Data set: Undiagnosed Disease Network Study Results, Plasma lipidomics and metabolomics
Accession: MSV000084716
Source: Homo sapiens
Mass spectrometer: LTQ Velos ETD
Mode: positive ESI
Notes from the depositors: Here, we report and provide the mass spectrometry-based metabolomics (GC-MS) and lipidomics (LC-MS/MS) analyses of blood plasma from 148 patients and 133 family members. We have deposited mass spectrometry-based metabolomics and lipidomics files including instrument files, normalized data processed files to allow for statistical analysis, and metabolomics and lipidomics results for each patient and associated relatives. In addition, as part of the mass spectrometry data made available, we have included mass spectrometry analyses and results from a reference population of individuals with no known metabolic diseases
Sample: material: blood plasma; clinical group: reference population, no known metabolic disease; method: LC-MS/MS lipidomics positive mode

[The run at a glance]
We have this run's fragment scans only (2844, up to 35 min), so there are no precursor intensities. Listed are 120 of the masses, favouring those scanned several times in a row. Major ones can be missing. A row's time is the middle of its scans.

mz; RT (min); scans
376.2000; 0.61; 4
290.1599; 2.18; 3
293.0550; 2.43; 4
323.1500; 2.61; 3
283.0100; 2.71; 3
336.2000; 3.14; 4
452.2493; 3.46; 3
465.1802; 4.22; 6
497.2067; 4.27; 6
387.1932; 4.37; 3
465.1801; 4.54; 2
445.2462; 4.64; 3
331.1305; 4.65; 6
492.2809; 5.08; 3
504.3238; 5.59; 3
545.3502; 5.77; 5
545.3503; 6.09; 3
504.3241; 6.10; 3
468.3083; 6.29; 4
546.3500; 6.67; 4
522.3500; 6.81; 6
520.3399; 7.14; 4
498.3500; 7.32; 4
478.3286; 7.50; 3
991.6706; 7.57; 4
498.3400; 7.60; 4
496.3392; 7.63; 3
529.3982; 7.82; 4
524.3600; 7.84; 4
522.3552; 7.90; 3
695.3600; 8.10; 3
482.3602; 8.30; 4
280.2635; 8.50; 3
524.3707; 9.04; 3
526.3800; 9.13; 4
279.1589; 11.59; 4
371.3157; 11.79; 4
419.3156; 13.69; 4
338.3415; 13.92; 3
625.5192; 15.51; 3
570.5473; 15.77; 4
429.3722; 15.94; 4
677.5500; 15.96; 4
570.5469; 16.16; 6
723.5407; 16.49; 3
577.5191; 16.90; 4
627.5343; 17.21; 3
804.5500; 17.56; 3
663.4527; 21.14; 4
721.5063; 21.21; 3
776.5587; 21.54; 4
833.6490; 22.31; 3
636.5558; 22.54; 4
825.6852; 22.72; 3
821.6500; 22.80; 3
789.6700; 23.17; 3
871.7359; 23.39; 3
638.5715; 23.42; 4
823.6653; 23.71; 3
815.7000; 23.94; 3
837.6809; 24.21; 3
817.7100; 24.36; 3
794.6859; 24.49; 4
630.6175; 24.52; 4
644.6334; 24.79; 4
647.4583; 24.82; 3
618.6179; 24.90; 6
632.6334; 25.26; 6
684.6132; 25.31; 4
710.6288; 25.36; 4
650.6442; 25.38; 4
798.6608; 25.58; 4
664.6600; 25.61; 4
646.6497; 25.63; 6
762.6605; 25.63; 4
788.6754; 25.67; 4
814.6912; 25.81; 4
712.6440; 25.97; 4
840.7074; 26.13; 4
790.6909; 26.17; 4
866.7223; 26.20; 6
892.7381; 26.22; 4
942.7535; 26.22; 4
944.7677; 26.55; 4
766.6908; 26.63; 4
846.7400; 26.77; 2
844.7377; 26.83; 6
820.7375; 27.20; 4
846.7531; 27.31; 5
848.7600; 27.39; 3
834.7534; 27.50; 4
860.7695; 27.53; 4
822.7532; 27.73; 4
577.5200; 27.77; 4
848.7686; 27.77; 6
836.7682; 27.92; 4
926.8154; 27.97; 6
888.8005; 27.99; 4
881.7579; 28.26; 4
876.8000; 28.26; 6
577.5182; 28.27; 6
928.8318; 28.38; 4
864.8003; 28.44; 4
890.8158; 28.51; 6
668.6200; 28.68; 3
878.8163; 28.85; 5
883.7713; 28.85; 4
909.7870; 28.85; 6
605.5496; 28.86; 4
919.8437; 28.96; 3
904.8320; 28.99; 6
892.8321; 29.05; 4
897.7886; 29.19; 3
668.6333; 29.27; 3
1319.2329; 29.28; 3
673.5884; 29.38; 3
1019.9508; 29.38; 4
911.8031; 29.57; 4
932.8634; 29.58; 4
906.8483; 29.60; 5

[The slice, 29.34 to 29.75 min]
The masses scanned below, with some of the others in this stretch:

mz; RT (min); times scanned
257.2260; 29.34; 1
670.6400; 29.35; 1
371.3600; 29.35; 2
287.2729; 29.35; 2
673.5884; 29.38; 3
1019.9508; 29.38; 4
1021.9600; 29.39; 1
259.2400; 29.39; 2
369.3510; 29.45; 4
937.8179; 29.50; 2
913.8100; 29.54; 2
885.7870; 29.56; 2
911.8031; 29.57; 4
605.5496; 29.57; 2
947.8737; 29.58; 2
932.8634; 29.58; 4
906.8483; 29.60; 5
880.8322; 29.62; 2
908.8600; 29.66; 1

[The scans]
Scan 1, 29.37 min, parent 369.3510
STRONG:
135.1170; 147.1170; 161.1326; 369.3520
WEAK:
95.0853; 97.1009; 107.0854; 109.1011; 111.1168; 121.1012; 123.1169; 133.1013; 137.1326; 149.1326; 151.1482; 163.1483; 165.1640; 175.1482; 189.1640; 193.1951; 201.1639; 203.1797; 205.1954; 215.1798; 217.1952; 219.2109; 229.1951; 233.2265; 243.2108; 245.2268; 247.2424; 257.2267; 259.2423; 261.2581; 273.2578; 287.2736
Ion formula C27H45+; adduct and structure open. Class: Steroids and steroid derivatives.
Peaks: 95.0853: C7H11+; 97.1009: C7H13+; 107.0854: C8H11+; 109.1011: C8H13+; 111.1168: C8H15+; 121.1012: C9H13+; 123.1169: C9H15+; 133.1013: C10H13+; 135.1170: C10H15+; 137.1326: C10H17+; 147.1170: C11H15+; 149.1326: C11H17+; 151.1482: C11H19+; 161.1326: C12H17+; 163.1483: C12H19+; 165.1640: C12H21+; 175.1482: C13H19+; 189.1640: C14H21+; 193.1951: C14H25+; 201.1639: C15H21+; 203.1797: C15H23+; 205.1954: C15H25+; 215.1798: C16H23+; 217.1952: C16H25+; 219.2109: C16H27+; 229.1951: C17H25+; 233.2265: C17H29+; 243.2108: C18H27+; 245.2268: C18H29+; 247.2424: C18H31+; 257.2267: C19H29+; 259.2423: C19H31+; 261.2581: C19H33+; 273.2578: C20H33+ loss of C7H12; 287.2736: C21H35+ loss of C6H10; 369.3520: precursor

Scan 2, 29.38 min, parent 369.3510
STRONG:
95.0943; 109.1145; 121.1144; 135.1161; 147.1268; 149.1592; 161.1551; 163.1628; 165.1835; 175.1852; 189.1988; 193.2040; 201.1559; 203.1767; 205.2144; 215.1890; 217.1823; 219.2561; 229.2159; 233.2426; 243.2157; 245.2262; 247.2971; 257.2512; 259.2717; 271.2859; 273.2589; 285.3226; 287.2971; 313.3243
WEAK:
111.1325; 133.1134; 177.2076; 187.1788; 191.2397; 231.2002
Ion formula probably C27H45+. A better scan would help confirm this. Much of the strong signal is not assigned to this ion.

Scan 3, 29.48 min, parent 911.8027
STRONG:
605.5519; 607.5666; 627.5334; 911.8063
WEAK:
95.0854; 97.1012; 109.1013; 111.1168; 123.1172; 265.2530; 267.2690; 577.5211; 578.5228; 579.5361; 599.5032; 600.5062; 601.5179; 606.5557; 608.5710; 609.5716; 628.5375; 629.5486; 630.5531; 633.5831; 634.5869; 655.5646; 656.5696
Ion C57H108NaO6+, likely [M+Na]+ of C57H108O6; structure open. Class: Glycerolipids.
Peaks: 95.0854: C7H11+; 97.1012: C7H13+; 109.1013: C8H13+; 123.1172: C9H15+; 265.2530: C18H33O+; 267.2690: C18H35O+; 577.5211: C37H69O4+; 599.5032: C37H68NaO4+; 605.5519: C39H73O4+; 627.5334: C39H72NaO4+; 633.5831: C41H77O4+; 655.5646: C41H76NaO4+; 911.8063: precursor

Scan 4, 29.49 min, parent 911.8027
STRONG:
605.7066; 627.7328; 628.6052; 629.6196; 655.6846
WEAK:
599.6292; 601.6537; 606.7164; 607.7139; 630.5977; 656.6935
Ion formula C57H108NaO6+; adduct and structure open. A better scan would help confirm this.

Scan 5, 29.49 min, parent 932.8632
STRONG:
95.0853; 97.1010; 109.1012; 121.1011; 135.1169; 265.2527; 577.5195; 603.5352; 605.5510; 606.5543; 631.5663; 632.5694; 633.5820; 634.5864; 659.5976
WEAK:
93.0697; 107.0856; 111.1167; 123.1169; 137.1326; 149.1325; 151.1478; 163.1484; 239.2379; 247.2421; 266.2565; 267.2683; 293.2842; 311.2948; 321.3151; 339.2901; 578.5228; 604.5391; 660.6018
Lipid: TG 56:2 (C59H110O6, [M+NH4]+).
Peaks: 95.0853: C7H11+; 97.1010: C7H13+; 109.1012: C8H13+; 111.1167: C8H15+; 121.1011: C9H13+; 123.1169: C9H15+; 135.1169: C10H15+; 137.1326: C10H17+; 149.1325: C11H17+; 247.2421: C18H31+; 265.2527: C18H33O+; 293.2842: C20H37O+; 577.5195: C37H69O4+; 603.5352: C39H71O4+; 605.5510: C39H73O4+; 631.5663: C41H75O4+; 633.5820: C41H77O4+; 659.5976: C43H79O4+

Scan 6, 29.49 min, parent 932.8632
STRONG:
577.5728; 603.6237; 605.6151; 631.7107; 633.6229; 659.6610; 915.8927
Ion formula probably C59H114NO6+. A better scan would help confirm this.

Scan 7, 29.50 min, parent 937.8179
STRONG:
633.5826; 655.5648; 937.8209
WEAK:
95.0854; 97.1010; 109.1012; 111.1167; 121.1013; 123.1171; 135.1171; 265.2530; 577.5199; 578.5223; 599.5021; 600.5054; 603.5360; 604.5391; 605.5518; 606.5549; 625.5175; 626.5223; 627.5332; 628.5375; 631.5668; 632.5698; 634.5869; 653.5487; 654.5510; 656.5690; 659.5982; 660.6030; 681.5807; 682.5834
Appears at about the same time as scan 5, and the two masses fit one molecule, C59H110O6, as [M+NH4]+ there and [M+Na]+ here. The ion is then C59H110NaO6+.
Peaks: 95.0854: C7H11+; 97.1010: C7H13+; 109.1012: C8H13+; 111.1167: C8H15+; 121.1013: C9H13+; 123.1171: C9H15+; 135.1171: C10H15+; 265.2530: C18H33O+; 577.5199: C37H69O4+; 603.5360: C39H71O4+; 605.5518: C39H73O4+; 625.5175: C39H70NaO4+; 633.5826: C41H77O4+; 653.5487: C41H74NaO4+; 681.5807: C43H78NaO4+; 937.8209: precursor

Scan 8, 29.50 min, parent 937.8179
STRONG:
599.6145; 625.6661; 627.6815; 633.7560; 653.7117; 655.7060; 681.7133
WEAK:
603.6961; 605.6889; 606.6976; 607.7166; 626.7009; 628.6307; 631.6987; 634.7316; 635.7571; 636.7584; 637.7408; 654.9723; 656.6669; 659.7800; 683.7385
Elutes with scan 5, and the two masses fit one molecule, C59H110O6, as [M+NH4]+ there and [M+Na]+ here. The ion is then C59H110NaO6+.

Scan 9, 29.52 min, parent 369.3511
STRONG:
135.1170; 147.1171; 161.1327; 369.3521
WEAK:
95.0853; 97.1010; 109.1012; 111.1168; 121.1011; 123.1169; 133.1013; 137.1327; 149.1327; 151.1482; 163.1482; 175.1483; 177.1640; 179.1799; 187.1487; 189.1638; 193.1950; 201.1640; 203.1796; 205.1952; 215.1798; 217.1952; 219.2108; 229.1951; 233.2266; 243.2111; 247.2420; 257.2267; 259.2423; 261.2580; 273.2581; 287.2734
Ion formula C27H45+; adduct and structure open.
Peaks: 95.0853: C7H11+; 97.1010: C7H13+; 109.1012: C8H13+; 111.1168: C8H15+; 121.1011: C9H13+; 123.1169: C9H15+; 133.1013: C10H13+; 135.1170: C10H15+; 137.1327: C10H17+; 147.1171: C11H15+; 149.1327: C11H17+; 151.1482: C11H19+; 161.1327: C12H17+; 163.1482: C12H19+; 175.1483: C13H19+; 177.1640: C13H21+; 179.1799: C13H23+; 187.1487: C14H19+; 189.1638: C14H21+; 193.1950: C14H25+; 201.1640: C15H21+; 203.1796: C15H23+; 205.1952: C15H25+; 215.1798: C16H23+; 217.1952: C16H25+; 219.2108: C16H27+; 229.1951: C17H25+; 233.2266: C17H29+; 243.2111: C18H27+; 247.2420: C18H31+; 257.2267: C19H29+; 259.2423: C19H31+; 261.2580: C19H33+; 273.2581: C20H33+ loss of C7H12; 287.2734: C21H35+ loss of C6H10; 369.3521: precursor

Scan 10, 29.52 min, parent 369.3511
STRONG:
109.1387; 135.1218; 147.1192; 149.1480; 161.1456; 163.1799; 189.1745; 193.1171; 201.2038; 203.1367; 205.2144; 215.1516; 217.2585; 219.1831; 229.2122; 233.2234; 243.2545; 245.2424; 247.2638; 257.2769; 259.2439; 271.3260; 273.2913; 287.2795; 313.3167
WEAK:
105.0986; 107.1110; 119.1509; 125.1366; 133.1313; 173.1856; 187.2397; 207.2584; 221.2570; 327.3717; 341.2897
Ion formula probably C27H45+. A better scan would help confirm this. Much of the strong signal is not assigned to this ion.

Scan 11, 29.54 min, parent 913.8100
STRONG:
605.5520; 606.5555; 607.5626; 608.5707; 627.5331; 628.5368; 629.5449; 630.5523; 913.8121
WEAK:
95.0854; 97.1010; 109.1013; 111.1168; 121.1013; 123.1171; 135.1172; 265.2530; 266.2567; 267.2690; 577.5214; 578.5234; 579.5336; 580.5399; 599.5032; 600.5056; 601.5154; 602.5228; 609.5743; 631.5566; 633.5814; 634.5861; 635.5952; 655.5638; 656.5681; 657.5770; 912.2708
Fragments with one fitting formula: 123.1171 C9H15+, 109.1013 C8H13+, 97.1010 C7H13+, 95.0854 C7H11+.

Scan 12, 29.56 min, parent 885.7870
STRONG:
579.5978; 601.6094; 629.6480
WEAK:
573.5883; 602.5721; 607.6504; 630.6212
Ion formula C55H106NaO6+; adduct and structure open. A better scan would help confirm this.

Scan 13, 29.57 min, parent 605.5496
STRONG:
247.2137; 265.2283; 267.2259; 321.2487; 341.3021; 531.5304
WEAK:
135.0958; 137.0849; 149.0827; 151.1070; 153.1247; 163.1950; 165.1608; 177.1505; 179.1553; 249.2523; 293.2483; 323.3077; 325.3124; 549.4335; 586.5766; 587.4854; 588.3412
Ion formula C39H73O4+; adduct and structure open. A better scan would help confirm this.

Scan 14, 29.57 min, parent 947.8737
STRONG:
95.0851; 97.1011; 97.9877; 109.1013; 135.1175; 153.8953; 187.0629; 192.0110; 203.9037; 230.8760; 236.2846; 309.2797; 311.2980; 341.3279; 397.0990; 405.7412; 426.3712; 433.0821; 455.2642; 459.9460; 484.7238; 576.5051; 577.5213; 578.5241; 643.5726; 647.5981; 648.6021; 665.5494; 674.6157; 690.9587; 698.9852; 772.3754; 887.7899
Ion formula probably C59H115N2O6+. This ion alone may not settle the call.
Peaks: 95.0851: C7H11+; 97.1011: C7H13+; 97.9877: C3NO3+; 109.1013: C8H13+; 135.1175: C10H15+; 187.0629: C11H9NO2+•; 309.2797: C20H37O2+; 577.5213: C37H69O4+; 647.5981: C42H79O4+; 665.5494: C39H73N2O6+; 887.7899: C56H105NO6+•

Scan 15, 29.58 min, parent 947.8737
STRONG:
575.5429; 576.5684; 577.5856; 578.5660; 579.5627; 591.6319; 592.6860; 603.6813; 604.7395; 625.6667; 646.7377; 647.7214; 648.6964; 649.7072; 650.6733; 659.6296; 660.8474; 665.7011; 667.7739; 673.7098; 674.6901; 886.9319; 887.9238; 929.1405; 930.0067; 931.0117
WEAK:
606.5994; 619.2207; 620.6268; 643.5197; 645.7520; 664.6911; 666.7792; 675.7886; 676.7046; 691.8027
Ion formula probably C59H115N2O6+. This ion alone may not settle the call.

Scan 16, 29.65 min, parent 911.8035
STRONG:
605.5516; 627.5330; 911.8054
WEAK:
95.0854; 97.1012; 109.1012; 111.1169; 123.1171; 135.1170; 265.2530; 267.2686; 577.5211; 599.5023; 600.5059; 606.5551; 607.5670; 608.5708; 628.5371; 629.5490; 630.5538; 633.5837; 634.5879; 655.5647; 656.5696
Ion C57H108NaO6+, likely [M+Na]+ of C57H108O6; structure open. Class: Glycerolipids.
Peaks: 95.0854: C7H11+; 97.1012: C7H13+; 109.1012: C8H13+; 123.1171: C9H15+; 265.2530: C18H33O+; 267.2686: C18H35O+; 577.5211: C37H69O4+; 599.5023: C37H68NaO4+; 605.5516: C39H73O4+; 607.5670: C39H75O4+; 627.5330: C39H72NaO4+; 633.5837: C41H77O4+; 655.5647: C41H76NaO4+; 911.8054: precursor

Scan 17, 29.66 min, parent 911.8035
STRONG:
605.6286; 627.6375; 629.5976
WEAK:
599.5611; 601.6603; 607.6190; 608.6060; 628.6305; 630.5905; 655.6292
Ion formula C57H108NaO6+; adduct and structure open. A better scan would help confirm this.

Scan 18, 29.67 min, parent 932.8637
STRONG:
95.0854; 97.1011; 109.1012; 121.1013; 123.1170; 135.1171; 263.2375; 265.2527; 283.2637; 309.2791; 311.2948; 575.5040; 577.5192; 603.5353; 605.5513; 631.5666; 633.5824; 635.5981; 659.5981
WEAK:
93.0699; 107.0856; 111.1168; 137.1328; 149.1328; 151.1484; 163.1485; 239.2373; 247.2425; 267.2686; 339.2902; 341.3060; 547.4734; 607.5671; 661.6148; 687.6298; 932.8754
triacylglycerol; TG 56:2; C59H110O6; [M+NH4]+.
Peaks: 95.0854: C7H11+; 97.1011: C7H13+; 109.1012: C8H13+; 111.1168: C8H15+; 121.1013: C9H13+; 123.1170: C9H15+; 135.1171: C10H15+; 137.1328: C10H17+; 149.1328: C11H17+; 151.1484: C11H19+; 163.1485: C12H19+; 239.2373: C16H31O+; 247.2425: C18H31+; 263.2375: C18H31O+; 265.2527: C18H33O+; 267.2686: C18H35O+; 283.2637: C18H35O2+; 309.2791: C20H37O2+; 311.2948: C20H39O2+; 339.2902: C21H39O3+; 341.3060: C21H41O3+; 575.5040: C37H67O4+; 577.5192: C37H69O4+; 603.5353: C39H71O4+; 605.5513: C39H73O4+; 607.5671: C39H75O4+; 631.5666: C41H75O4+; 633.5824: C41H77O4+; 635.5981: C41H79O4+; 659.5981: C43H79O4+; 661.6148: C43H81O4+; 932.8754: precursor

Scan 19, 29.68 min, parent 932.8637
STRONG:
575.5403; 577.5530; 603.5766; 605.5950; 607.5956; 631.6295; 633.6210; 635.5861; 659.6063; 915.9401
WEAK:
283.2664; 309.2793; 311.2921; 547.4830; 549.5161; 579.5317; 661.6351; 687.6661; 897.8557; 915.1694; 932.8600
Ion formula C59H114NO6+; adduct and structure open. Class: Glycerolipids.
Peaks: 309.2793: C20H37O2+; 575.5403: C38H71O3+; 577.5530: C38H73O3+; 633.6210: C42H81O3+; 932.8600: precursor

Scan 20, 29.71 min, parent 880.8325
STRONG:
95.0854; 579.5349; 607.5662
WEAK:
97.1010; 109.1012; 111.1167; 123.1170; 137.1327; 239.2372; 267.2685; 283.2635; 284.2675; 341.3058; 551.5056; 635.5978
[M+NH4]+ of TG 52:0, C55H106O6 (rule-based lipid annotation).
Peaks: 95.0854: C7H11+; 97.1010: C7H13+; 109.1012: C8H13+; 123.1170: C9H15+; 239.2372: C16H31O+; 267.2685: C18H35O+; 579.5349: C37H71O4+; 607.5662: C39H75O4+

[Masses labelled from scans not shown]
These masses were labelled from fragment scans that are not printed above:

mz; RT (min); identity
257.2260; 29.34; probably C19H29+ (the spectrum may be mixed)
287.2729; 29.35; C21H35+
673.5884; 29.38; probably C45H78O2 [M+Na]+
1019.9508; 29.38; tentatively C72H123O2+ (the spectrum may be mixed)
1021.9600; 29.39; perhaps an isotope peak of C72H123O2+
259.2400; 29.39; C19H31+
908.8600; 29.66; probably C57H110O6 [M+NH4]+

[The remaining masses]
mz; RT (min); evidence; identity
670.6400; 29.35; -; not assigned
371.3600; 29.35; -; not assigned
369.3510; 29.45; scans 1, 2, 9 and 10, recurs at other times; C27H45+ (perhaps background, or a peak's tail)
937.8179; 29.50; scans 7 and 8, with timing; probably [M+Na]+ of the molecule that gives 932.8634 (TG 56:2)
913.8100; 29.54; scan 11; not assigned
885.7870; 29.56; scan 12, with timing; probably [M+Na]+ of the molecule that gives 880.8322 (TG 52:0)
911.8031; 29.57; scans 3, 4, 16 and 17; probably C57H108O6 [M+Na]+
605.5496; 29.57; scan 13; probably C39H73O4+
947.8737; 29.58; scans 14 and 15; tentatively C59H115N2O6+
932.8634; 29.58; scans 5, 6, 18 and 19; TG 56:2, C59H110O6 [M+NH4]+
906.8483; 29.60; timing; probably [M+NH4]+ of the molecule that gives 911.8031 (C57H108O6)
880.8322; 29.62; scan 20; TG 52:0, C55H106O6 [M+NH4]+

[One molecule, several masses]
- At 29.57 min, 2 masses probably come from one molecule, C57H108O6: 911.8031 [M+Na]+ and 906.8483 [M+NH4]+.
- At 29.58 min, 2 masses probably come from one molecule, TG 56:2 (C59H110O6): 932.8634 [M+NH4]+ and 937.8179 [M+Na]+.
- At 29.62 min, 2 masses probably come from one molecule, TG 52:0 (C55H106O6): 880.8322 [M+NH4]+ and 885.7870 [M+Na]+.